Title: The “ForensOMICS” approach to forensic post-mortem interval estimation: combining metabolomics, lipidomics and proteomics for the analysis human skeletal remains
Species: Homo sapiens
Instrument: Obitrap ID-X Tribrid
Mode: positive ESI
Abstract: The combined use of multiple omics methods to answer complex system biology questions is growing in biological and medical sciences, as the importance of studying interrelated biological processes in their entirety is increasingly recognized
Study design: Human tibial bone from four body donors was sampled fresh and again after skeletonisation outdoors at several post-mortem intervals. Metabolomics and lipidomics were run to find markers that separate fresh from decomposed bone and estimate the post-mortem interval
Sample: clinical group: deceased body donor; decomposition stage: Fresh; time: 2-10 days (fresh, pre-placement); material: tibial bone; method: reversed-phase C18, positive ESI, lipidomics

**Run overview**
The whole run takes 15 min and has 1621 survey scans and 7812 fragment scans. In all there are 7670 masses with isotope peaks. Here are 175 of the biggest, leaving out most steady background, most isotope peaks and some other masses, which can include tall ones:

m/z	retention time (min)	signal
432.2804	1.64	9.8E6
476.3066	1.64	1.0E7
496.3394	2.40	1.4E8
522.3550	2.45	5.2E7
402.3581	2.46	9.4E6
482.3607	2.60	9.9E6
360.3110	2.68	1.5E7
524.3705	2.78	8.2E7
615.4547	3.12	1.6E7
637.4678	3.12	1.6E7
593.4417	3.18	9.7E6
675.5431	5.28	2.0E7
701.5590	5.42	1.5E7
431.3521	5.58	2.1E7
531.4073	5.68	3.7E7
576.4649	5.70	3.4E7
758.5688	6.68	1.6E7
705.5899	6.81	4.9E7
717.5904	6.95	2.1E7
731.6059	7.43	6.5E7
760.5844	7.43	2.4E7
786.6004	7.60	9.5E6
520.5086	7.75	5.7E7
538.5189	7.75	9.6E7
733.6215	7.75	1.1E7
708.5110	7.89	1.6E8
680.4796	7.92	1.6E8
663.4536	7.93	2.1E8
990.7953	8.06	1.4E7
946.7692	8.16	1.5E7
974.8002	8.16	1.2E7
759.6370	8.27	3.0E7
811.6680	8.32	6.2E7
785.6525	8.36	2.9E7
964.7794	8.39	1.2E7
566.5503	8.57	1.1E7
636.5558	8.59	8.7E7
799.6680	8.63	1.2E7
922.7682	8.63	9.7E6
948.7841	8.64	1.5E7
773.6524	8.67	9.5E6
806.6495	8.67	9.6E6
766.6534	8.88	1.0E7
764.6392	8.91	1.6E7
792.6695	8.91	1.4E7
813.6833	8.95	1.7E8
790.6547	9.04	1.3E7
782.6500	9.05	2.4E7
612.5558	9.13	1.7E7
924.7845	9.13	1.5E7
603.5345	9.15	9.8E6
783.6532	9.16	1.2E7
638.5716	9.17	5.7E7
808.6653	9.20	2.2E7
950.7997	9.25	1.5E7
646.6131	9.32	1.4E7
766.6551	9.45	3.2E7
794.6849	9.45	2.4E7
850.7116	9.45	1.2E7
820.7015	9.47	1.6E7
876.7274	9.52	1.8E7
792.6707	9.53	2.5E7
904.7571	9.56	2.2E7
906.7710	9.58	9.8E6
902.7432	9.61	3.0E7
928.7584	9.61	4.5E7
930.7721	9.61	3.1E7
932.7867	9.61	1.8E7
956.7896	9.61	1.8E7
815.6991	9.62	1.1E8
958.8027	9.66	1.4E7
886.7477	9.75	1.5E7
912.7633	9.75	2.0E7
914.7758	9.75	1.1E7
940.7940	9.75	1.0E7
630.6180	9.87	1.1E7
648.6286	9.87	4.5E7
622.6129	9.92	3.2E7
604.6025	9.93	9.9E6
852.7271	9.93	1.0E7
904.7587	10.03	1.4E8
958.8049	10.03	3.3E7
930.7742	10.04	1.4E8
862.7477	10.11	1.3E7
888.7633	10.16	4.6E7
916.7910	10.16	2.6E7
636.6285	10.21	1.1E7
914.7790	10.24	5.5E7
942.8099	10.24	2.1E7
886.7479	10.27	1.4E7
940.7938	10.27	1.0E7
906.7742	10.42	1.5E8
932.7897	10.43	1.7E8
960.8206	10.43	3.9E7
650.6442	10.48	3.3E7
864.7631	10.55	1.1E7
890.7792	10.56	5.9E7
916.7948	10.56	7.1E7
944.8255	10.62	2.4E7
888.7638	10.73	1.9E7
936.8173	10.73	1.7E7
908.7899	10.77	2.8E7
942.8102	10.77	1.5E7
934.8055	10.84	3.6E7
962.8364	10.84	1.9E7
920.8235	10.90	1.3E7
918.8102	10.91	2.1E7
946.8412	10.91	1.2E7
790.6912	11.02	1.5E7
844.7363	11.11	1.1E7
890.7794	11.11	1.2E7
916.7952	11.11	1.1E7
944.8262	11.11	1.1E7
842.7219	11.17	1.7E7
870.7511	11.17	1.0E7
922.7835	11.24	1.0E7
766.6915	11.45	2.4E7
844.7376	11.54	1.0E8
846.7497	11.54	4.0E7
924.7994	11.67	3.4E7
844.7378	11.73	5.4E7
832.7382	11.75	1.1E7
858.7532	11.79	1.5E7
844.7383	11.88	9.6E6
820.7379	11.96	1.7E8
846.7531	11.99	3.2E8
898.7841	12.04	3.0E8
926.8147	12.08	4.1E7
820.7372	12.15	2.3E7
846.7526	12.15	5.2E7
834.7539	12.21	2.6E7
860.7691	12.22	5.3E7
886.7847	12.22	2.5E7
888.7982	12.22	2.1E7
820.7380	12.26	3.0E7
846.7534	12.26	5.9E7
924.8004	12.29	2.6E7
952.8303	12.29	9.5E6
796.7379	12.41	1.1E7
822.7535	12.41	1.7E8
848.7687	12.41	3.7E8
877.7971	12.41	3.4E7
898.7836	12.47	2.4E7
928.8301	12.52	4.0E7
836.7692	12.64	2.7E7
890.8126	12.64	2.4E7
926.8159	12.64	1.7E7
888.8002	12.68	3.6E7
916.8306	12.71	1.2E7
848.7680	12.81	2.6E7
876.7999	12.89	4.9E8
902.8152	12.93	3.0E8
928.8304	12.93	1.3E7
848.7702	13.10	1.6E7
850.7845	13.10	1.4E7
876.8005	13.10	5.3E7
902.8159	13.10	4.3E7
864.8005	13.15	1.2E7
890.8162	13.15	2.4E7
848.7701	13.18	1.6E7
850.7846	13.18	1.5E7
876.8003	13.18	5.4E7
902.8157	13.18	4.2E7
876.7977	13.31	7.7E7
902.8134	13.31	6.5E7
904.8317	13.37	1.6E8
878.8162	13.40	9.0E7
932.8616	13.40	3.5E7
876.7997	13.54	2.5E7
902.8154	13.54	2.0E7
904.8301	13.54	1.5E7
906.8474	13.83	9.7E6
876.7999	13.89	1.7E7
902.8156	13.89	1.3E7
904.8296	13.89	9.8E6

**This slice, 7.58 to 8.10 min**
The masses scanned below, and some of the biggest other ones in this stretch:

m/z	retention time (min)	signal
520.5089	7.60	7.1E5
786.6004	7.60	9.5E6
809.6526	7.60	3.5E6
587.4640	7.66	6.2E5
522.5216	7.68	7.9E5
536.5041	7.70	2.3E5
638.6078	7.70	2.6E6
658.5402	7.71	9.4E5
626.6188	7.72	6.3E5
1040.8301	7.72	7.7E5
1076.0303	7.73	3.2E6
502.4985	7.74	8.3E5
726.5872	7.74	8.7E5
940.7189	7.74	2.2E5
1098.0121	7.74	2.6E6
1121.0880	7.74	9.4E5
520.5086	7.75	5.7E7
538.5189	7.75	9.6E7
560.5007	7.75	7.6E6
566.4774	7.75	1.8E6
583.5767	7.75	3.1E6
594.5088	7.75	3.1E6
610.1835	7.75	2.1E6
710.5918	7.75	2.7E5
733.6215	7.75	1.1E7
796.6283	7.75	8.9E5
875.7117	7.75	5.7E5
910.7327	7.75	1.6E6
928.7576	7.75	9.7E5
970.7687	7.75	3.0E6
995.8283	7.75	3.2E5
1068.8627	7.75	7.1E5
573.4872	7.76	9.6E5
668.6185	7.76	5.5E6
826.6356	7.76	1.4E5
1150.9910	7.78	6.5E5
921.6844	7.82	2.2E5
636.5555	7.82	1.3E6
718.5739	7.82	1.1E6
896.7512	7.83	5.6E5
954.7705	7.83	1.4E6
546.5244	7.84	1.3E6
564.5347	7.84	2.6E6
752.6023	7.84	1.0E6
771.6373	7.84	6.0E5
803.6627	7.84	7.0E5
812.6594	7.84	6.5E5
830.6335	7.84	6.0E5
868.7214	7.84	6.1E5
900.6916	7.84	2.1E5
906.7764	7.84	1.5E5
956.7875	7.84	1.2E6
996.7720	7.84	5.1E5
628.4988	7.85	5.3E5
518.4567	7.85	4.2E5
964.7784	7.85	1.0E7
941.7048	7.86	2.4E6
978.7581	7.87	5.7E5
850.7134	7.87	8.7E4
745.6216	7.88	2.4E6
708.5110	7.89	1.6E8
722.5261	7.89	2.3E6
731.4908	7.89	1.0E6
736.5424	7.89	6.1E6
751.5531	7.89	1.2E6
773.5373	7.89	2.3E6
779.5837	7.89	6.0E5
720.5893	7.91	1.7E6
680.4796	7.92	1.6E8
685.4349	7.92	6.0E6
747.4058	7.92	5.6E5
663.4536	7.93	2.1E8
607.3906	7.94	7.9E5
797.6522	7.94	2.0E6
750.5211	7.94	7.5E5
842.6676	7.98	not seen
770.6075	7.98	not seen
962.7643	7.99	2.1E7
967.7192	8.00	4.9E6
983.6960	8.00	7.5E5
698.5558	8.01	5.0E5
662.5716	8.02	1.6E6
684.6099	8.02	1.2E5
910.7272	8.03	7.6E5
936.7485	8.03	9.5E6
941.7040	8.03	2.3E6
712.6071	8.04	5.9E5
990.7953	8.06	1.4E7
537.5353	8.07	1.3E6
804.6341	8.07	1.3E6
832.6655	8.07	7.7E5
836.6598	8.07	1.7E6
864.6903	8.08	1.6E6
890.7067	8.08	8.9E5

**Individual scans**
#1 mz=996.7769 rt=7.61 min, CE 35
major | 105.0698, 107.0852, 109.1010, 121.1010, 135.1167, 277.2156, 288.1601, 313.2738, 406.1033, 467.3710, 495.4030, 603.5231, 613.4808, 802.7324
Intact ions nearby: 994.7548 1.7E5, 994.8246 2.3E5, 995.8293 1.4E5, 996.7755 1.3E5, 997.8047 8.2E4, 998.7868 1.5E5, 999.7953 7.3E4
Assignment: Ion formula probably C61H107NO7P+. (p = 0.59). Likely class: Glycerophospholipids.
Annotated peaks:
  m/z 105.0698 C8H9+
  m/z 107.0852 C8H11+
  m/z 109.1010 C8H13+
  m/z 121.1010 C9H13+
  m/z 135.1167 C10H15+
  m/z 277.2156 C18H29O2+
  m/z 313.2738 C19H37O3+
  m/z 406.1033 C19H21NO7P+

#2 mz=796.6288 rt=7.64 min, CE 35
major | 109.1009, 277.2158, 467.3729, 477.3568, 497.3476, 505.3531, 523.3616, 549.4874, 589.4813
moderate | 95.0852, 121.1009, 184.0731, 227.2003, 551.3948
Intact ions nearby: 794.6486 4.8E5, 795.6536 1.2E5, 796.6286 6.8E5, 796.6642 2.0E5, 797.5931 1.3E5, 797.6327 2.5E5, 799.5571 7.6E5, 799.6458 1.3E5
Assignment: Fragments with one fitting formula: 121.1009 C9H13+, 109.1009 C8H13+, 95.0852 C7H11+. No confident formula. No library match.

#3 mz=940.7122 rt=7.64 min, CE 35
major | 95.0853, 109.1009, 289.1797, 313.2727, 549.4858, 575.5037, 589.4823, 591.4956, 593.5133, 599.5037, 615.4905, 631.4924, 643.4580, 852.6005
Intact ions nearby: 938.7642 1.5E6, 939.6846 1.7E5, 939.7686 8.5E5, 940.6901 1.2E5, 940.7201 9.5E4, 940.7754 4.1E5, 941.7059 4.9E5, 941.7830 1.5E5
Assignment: Fragments with one fitting formula: 109.1009 C8H13+, 95.0853 C7H11+. No confident formula. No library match. The spectrum may be mixed.

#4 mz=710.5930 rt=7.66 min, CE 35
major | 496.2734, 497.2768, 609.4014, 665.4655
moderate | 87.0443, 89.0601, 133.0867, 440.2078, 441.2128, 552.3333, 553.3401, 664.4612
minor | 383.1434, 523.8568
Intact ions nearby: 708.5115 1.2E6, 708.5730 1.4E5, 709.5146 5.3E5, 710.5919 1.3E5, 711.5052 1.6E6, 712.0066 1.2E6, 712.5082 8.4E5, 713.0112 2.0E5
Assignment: Ion formula probably C42H80NO7+. A better scan would help confirm this. Some main peaks are unassigned, so the spectrum may be mixed.

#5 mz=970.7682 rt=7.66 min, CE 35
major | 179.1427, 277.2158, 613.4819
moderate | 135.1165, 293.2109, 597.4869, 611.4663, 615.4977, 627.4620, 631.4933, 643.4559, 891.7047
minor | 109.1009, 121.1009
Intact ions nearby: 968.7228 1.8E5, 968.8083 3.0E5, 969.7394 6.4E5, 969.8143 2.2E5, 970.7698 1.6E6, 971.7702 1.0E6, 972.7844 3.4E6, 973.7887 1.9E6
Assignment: Ion formula probably C59H104NO9+.
Annotated peaks:
  m/z 109.1009 C8H13+
  m/z 121.1009 C9H13+
  m/z 135.1165 C10H15+
  m/z 179.1427 C12H19O+
  m/z 277.2158 C18H29O2+
  m/z 293.2109 C18H29O3+
  m/z 597.4869 C39H65O4+
  m/z 611.4663 C39H63O5+
  m/z 613.4819 C39H65O5+
  m/z 615.4977 C39H67O5+
  m/z 627.4620 C39H63O6+
  m/z 631.4933 C39H67O6+
  m/z 643.4559 C39H63O7+
  m/z 891.7047 C57H95O7+

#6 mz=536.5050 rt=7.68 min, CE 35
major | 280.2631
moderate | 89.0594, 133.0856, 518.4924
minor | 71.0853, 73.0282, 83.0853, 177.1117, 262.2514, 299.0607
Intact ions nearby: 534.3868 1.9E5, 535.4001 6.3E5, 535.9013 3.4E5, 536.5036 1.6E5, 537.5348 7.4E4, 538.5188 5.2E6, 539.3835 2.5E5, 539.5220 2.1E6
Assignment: Fragments with one fitting formula: 133.0856 C6H13O3+, 89.0594 C4H9O2+, 73.0282 C3H5O2+. No confident formula. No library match. The spectrum may be mixed.

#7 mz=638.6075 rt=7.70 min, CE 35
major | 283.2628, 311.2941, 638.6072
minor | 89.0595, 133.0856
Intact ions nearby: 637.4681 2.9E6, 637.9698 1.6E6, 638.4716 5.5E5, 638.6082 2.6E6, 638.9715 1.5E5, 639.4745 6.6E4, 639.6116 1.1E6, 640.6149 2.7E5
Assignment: Ion formula C40H80NO4+; adduct and structure open. (p = 0.95).
Annotated peaks:
  m/z 283.2628 C18H35O2+
  m/z 311.2941 C20H39O2+
  m/z 638.6072 C40H80NO4+ precursor

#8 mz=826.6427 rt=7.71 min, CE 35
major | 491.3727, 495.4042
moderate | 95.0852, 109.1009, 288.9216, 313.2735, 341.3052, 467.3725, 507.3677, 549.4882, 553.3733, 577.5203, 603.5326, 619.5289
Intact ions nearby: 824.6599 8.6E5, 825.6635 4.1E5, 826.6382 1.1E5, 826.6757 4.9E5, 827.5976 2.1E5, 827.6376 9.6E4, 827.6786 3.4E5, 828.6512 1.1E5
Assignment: Ion formula probably C47H88NO10+. The spectrum may be mixed.
Annotated peaks:
  m/z 95.0852 C7H11+
  m/z 109.1009 C8H13+
  m/z 313.2735 C19H37O3+
  m/z 341.3052 C21H41O3+
  m/z 467.3725 C28H51O5+
  m/z 491.3727 C30H51O5+
  m/z 495.4042 C30H55O5+
  m/z 507.3677 C30H51O6+
  m/z 549.4882 C35H65O4+
  m/z 553.3733 C31H53O8+
  m/z 603.5326 C39H71O4+
  m/z 619.5289 C39H71O5+

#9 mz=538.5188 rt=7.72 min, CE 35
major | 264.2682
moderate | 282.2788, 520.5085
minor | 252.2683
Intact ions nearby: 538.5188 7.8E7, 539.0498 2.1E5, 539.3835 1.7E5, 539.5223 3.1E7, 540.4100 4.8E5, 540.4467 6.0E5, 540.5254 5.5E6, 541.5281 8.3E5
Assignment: ceramide; Cer 18:1;O2/16:0; C34H67NO3; [M+H]+. Double-bond positions are not determined.
Annotated peaks:
  m/z 252.2683 C17H34N+
  m/z 264.2682 C18H34N+
  m/z 282.2788 C18H36NO+
  m/z 520.5085 C34H66NO2+

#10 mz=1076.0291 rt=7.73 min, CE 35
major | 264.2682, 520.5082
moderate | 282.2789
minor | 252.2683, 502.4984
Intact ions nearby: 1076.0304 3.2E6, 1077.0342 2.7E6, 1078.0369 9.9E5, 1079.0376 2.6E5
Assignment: Elutes with scan 9, and together they fit one molecule, C34H67NO3, as [M+H]+ there and [2M+H]+ here. That would make the ion C68H135N2O6+.
Annotated peaks:
  m/z 252.2683 C17H34N+
  m/z 264.2682 C18H34N+
  m/z 282.2789 C18H36NO+
  m/z 502.4984 C34H64NO+

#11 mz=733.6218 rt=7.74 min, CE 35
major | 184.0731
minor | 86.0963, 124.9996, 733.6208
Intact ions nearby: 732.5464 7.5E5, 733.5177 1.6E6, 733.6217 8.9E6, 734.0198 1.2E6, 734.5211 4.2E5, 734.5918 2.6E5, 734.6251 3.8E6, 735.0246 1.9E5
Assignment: C41H86N2O6P+; most likely C41H85N2O6P as [M+H]+. No structure assigned. (p = 0.91). Likely class: Sphingolipids.
Annotated peaks:
  m/z 86.0963 C5H12N+
  m/z 124.9996 C2H6O4P+
  m/z 184.0731 C5H15NO4P+
  m/z 733.6208 C41H86N2O6P+ precursor

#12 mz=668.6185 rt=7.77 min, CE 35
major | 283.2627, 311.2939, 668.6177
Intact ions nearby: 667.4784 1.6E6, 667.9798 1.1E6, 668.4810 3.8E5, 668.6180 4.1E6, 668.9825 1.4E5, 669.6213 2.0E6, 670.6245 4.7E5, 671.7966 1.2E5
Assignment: Ion formula probably C41H82NO5+. (p = 0.72).
Annotated peaks:
  m/z 283.2627 C18H35O2+
  m/z 311.2939 C20H39O2+
  m/z 668.6177 C41H82NO5+ precursor

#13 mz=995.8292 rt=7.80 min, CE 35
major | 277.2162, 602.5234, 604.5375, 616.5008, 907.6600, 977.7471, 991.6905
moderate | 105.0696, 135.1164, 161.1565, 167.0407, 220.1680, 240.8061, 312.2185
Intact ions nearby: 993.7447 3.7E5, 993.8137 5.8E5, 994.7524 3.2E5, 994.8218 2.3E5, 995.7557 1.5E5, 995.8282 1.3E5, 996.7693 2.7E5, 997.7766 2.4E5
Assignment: Fragments with one fitting formula: 135.1164 C10H15+, 105.0696 C8H9+. No confident formula. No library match. The spectrum may be mixed.

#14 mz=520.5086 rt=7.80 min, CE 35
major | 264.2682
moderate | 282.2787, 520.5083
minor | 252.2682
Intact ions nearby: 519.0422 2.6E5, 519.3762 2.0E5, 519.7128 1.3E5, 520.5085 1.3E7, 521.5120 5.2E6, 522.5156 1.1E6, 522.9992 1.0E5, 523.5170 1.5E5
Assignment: Elutes with scan 9, and the two masses fit one molecule, C34H67NO3, as [M+H]+ there and [M+H-H2O]+ here. That would make the ion C34H66NO2+.
Annotated peaks:
  m/z 252.2682 C17H34N+
  m/z 264.2682 C18H34N+
  m/z 282.2787 C18H36NO+
  m/z 520.5083 C34H66NO2+ precursor

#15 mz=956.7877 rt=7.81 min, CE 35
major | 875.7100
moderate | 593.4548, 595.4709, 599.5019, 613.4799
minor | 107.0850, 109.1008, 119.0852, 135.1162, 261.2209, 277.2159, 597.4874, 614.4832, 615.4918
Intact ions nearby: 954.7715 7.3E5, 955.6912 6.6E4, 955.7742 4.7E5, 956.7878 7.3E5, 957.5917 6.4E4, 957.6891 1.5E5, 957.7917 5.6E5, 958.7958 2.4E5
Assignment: Fragments with one fitting formula: 135.1162 C10H15+, 119.0852 C9H11+, 109.1008 C8H13+, 107.0850 C8H11+. No confident formula. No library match.

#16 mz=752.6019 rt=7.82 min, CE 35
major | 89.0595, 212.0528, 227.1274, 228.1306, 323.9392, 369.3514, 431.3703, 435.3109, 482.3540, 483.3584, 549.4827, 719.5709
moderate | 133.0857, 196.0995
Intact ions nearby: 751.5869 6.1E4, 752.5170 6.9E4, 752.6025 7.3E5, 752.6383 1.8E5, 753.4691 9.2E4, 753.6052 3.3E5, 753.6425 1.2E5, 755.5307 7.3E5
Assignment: Ion formula C44H82NO8+; adduct and structure open. A better scan would help confirm this.

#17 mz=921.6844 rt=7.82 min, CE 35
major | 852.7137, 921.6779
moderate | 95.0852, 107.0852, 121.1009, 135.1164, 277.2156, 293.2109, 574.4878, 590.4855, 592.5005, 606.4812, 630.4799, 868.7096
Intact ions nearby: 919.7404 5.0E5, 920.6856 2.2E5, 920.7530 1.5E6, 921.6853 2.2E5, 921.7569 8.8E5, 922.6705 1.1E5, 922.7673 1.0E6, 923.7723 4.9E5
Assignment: Fragments with one fitting formula: 135.1164 C10H15+, 121.1009 C9H13+, 107.0852 C8H11+, 95.0852 C7H11+. No confident formula. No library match. The spectrum may be mixed.

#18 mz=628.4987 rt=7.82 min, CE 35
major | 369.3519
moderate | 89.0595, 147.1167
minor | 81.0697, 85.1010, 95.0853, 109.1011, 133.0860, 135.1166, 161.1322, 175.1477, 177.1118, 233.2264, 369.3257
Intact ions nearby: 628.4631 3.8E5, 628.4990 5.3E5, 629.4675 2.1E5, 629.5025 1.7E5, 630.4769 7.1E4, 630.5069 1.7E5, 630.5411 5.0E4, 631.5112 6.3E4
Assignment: Ion formula probably C32H70NO10+. A better scan would help confirm this.

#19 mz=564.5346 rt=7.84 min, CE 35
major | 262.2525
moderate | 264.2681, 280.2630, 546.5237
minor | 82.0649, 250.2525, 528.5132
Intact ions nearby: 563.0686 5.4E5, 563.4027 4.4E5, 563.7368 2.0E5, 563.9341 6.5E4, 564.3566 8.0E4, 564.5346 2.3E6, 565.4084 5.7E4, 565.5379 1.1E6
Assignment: Tentatively the lipid Cer 36:2;O2 (C36H69NO3, [M+H]+). (p = 0.64).
Annotated peaks:
  m/z 82.0649 C5H8N+
  m/z 250.2525 C17H32N+
  m/z 262.2525 C18H32N+
  m/z 264.2681 C18H34N+
  m/z 280.2630 C18H34NO+
  m/z 528.5132 C36H66NO+
  m/z 546.5237 C36H68NO2+

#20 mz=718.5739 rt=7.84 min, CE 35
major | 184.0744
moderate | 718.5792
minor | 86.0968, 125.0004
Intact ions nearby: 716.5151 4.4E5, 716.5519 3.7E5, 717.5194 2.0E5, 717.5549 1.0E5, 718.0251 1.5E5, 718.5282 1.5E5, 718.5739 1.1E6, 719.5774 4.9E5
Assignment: C40H81NO7P+; most likely C40H80NO7P as [M+H]+. No structure assigned. (p = 0.96). Likely class: Glycerophospholipids.
Annotated peaks:
  m/z 86.0968 C5H12N+
  m/z 125.0004 C2H6O4P+
  m/z 718.5792 C40H81NO7P+ precursor

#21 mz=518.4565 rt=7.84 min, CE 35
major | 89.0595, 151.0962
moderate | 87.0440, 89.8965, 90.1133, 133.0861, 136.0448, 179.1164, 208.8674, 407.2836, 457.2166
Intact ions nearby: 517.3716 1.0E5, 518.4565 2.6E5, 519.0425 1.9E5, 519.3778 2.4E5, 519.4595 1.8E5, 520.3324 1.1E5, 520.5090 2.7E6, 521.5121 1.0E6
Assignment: Fragments with one fitting formula: 151.0962 C6H15O4+, 133.0861 C6H13O3+, 89.0595 C4H9O2+, 87.0440 C4H7O2+. No confident formula. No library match.

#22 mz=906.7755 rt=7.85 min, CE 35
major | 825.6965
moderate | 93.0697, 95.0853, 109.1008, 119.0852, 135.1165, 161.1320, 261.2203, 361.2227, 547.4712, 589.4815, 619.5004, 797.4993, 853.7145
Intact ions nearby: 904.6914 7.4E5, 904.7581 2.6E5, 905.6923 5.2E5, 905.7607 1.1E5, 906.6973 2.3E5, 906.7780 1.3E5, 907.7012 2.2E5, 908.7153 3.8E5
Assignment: Ion formula probably C55H104NO8+. The spectrum may be mixed.
Annotated peaks:
  m/z 93.0697 C7H9+
  m/z 95.0853 C7H11+
  m/z 109.1008 C8H13+
  m/z 119.0852 C9H11+
  m/z 135.1165 C10H15+
  m/z 161.1320 C12H17+
  m/z 261.2203 C18H29O+
  m/z 361.2227 C21H31NO4+•
  m/z 547.4712 C35H63O4+
  m/z 589.4815 C37H65O5+
  m/z 825.6965 C53H93O6+

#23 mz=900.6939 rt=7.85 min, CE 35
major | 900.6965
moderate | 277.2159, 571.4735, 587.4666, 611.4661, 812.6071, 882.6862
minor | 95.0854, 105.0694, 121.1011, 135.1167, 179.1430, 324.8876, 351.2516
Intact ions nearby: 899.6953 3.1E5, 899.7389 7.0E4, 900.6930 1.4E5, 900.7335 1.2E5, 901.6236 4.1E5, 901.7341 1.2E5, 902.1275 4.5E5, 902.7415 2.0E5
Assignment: Fragments with one fitting formula: 135.1167 C10H15+, 121.1011 C9H13+, 105.0694 C8H9+, 95.0854 C7H11+. No confident formula. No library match.

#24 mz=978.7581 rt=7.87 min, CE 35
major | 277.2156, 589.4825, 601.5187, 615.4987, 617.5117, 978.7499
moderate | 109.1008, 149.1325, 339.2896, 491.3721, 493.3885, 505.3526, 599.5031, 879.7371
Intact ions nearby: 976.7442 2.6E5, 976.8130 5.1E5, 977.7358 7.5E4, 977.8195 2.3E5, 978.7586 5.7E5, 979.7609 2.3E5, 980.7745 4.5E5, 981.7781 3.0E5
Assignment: Fragments with one fitting formula: 149.1325 C11H17+, 109.1008 C8H13+. No confident formula. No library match.

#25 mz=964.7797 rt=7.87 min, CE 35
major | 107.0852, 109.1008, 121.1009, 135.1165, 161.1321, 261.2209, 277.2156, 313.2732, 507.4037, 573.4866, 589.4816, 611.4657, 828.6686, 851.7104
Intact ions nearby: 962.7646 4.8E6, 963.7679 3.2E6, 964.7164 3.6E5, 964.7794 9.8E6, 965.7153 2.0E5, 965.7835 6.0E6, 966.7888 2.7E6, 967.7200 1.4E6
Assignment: Fragments with one fitting formula: 161.1321 C12H17+, 135.1165 C10H15+, 121.1009 C9H13+, 109.1008 C8H13+, 107.0852 C8H11+. No confident formula. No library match.

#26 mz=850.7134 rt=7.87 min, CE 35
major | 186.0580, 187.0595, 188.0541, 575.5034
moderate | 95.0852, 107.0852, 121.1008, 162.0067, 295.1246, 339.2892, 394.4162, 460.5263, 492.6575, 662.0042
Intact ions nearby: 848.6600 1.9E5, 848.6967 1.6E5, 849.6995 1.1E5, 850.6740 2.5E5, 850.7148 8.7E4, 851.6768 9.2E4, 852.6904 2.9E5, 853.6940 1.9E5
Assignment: Fragments with one fitting formula: 121.1008 C9H13+, 107.0852 C8H11+, 95.0852 C7H11+. No confident formula. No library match. The spectrum may be mixed.

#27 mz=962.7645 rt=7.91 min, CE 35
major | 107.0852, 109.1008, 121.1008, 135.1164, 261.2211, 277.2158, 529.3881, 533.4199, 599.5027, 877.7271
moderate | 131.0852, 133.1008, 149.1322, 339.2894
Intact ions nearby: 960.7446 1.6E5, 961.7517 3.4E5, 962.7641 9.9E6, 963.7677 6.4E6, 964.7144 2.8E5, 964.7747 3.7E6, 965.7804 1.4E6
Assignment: Fragments with one fitting formula: 149.1322 C11H17+, 135.1164 C10H15+, 133.1008 C10H13+, 131.0852 C10H11+, 121.1008 C9H13+, 109.1008 C8H13+, 107.0852 C8H11+. No confident formula. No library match.

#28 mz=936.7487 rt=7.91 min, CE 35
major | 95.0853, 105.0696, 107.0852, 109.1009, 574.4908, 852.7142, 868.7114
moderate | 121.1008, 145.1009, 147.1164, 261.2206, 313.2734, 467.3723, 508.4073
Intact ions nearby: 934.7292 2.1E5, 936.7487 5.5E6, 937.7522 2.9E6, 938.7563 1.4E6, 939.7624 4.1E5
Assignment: Fragments with one fitting formula: 147.1164 C11H15+, 145.1009 C11H13+, 121.1008 C9H13+, 109.1009 C8H13+, 107.0852 C8H11+, 105.0696 C8H9+, 95.0853 C7H11+. No confident formula. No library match.

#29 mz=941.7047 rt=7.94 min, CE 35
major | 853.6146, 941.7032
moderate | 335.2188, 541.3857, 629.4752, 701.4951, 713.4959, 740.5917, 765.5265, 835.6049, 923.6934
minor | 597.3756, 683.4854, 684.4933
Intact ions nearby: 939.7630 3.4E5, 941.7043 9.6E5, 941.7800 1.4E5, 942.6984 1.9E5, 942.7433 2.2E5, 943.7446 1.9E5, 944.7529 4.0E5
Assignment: Ion formula probably C55H98NaO10+. This spectrum alone may not be enough to confirm it. (p = 0.67).
Annotated peaks:
  m/z 335.2188 C18H32NaO4+
  m/z 597.3756 C34H54NaO7+
  m/z 683.4854 C40H68NaO7+
  m/z 713.4959 C41H70NaO8+
  m/z 853.6146 C50H86NaO9+
  m/z 923.6934 C55H96NaO9+
  m/z 941.7032 C55H98NaO10+ precursor

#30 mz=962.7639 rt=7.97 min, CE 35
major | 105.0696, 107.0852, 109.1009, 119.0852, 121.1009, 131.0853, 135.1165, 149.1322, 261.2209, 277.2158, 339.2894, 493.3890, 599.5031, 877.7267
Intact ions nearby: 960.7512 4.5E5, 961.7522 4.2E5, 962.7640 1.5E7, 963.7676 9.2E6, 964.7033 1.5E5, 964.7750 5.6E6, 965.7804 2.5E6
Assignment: Fragments with one fitting formula: 149.1322 C11H17+, 135.1165 C10H15+, 131.0853 C10H11+, 121.1009 C9H13+, 119.0852 C9H11+, 109.1009 C8H13+, 107.0852 C8H11+, 105.0696 C8H9+. No confident formula. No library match.

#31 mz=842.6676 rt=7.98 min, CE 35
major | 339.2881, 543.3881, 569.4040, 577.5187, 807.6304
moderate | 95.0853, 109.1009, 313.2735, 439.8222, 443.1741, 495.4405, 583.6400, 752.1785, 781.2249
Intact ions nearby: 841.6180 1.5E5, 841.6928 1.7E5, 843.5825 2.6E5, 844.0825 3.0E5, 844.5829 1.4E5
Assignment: Neutral losses: H2O + NH3 to 807.6304. Fragments with one fitting formula: 109.1009 C8H13+, 95.0853 C7H11+. No confident formula. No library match.

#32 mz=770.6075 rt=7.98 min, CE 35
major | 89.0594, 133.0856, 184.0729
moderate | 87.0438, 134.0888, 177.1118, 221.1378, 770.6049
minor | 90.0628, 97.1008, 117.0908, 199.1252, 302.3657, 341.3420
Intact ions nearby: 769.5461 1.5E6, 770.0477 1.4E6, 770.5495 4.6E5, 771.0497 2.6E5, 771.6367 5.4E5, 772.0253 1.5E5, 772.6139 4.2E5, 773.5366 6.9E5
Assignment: Lipid: PC O-36:3 (C44H84NO7P, [M+H]+).
Annotated peaks:
  m/z 87.0438 C4H7O2+
  m/z 97.1008 C7H13+
  m/z 117.0908 C6H13O2+
  m/z 184.0729 C5H15NO4P+
  m/z 770.6049 C44H85NO7P+ precursor

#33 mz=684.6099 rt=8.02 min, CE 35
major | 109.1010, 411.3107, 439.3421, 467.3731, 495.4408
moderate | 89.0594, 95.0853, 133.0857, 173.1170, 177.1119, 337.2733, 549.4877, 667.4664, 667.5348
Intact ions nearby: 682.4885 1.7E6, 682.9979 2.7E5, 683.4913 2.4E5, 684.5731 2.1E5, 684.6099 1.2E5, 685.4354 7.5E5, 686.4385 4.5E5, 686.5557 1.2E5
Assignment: Ion formula probably C41H82NO6+. Some main peaks are unassigned, so the spectrum may be mixed. The spectrum may be mixed.

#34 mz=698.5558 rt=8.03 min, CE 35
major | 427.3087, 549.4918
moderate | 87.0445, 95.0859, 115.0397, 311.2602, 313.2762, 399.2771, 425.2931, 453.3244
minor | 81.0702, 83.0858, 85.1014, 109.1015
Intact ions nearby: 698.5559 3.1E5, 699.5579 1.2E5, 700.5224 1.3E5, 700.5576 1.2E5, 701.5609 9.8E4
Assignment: Ion formula probably C40H76NO8+.

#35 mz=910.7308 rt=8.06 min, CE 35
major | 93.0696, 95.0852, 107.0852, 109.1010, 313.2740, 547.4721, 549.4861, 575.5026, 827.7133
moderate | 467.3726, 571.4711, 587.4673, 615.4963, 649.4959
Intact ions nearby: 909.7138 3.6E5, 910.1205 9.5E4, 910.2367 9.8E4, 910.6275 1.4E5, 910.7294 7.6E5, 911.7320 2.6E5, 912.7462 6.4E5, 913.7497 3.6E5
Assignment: Fragments with one fitting formula: 109.1010 C8H13+, 107.0852 C8H11+, 95.0852 C7H11+, 93.0696 C7H9+. No confident formula. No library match.

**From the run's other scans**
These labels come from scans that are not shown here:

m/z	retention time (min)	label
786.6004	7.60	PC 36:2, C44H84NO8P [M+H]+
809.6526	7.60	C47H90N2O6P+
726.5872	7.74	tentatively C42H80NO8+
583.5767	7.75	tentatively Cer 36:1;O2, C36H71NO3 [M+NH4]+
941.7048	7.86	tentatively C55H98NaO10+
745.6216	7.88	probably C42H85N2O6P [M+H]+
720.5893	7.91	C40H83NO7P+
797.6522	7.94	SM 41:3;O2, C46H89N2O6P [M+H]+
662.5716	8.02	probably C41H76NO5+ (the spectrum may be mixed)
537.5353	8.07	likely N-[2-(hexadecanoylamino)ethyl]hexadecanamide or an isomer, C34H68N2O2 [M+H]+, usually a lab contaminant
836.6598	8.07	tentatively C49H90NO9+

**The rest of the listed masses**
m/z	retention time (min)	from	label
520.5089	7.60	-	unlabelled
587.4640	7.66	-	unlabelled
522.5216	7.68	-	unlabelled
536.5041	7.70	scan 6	unlabelled
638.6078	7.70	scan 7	C40H80NO4+
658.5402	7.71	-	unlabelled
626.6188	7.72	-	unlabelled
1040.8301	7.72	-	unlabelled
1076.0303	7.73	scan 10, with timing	probably [2M+H]+ of the molecule that gives 538.5189 (Cer 18:1;O2/16:0)
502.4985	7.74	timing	probably [M+H-2H2O]+ of the molecule that gives 538.5189 (Cer 18:1;O2/16:0)
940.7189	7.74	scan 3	unlabelled
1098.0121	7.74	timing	probably [2M+Na]+ of the molecule that gives 538.5189 (Cer 18:1;O2/16:0)
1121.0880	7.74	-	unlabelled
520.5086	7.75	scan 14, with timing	probably [M+H-H2O]+ of the molecule that gives 538.5189 (Cer 18:1;O2/16:0)
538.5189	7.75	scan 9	Cer 18:1;O2/16:0, C34H67NO3 [M+H]+
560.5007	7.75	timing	probably [M+Na]+ of the molecule that gives 538.5189 (Cer 18:1;O2/16:0)
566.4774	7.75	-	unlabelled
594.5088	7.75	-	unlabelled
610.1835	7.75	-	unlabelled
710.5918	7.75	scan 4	tentatively C42H80NO7+ (the spectrum may be mixed)
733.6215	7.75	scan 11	probably C41H85N2O6P [M+H]+
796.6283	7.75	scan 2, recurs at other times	unlabelled (perhaps background, or a peak's tail)
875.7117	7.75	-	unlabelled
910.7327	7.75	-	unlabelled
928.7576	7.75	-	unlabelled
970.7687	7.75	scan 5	tentatively C59H104NO9+
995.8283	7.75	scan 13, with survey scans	probably an isotope peak of 994.8217
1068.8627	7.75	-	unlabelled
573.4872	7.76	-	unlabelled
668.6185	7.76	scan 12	tentatively C41H82NO5+
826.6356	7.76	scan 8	tentatively C47H88NO10+ (the spectrum may be mixed)
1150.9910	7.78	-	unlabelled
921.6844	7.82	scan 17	unlabelled
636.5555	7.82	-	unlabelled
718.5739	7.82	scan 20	probably C40H80NO7P [M+H]+
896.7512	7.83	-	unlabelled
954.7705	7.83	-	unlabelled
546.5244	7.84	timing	probably [M+H-H2O]+ of the molecule that gives 564.5347 (tentatively Cer 36:2;O2)
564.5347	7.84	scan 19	tentatively Cer 36:2;O2, C36H69NO3 [M+H]+
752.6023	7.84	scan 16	probably C44H82NO8+
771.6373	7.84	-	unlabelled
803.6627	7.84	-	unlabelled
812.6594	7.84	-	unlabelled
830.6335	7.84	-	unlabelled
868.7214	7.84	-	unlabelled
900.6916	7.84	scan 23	unlabelled
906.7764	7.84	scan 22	tentatively C55H104NO8+ (the spectrum may be mixed)
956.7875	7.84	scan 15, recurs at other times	unlabelled (perhaps background, or a peak's tail)
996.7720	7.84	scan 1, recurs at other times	tentatively C61H107NO7P+ (perhaps background, or a peak's tail)
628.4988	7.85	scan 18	tentatively C32H70NO10+
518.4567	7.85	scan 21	unlabelled
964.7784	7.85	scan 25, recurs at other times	unlabelled (perhaps background, or a peak's tail)
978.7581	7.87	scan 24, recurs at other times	unlabelled (perhaps background, or a peak's tail)
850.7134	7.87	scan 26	unlabelled
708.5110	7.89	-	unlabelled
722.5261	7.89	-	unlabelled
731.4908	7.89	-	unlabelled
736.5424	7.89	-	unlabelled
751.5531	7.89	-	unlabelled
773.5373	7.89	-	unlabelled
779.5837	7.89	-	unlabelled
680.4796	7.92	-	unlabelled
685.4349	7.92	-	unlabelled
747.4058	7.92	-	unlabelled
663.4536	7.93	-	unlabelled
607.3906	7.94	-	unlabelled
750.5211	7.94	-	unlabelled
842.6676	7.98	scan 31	unlabelled
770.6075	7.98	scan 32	PC O-36:3, C44H84NO7P [M+H]+ (not in the survey scan, so doubtful)
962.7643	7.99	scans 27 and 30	unlabelled
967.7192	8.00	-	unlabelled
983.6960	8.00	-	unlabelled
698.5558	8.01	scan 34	tentatively C40H76NO8+
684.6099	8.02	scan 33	tentatively C41H82NO6+ (the spectrum may be mixed)
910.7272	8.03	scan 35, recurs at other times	unlabelled (perhaps background, or a peak's tail)
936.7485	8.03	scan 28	unlabelled
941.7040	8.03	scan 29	tentatively C55H98NaO10+
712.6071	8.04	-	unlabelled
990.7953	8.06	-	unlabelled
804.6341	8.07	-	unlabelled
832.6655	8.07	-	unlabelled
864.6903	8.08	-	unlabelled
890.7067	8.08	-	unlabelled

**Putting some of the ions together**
- At 7.75 min, 6 masses probably come from one molecule, Cer 18:1;O2/16:0 (C34H67NO3): 538.5189 [M+H]+, 560.5007 [M+Na]+, 520.5086 [M+H-H2O]+, 502.4985 [M+H-2H2O]+, 1076.0303 [2M+H]+ and 1098.0121 [2M+Na]+.
- At 7.84 min, 2 masses probably come from one molecule, tentatively Cer 36:2;O2 (C36H69NO3): 564.5347 [M+H]+ and 546.5244 [M+H-H2O]+.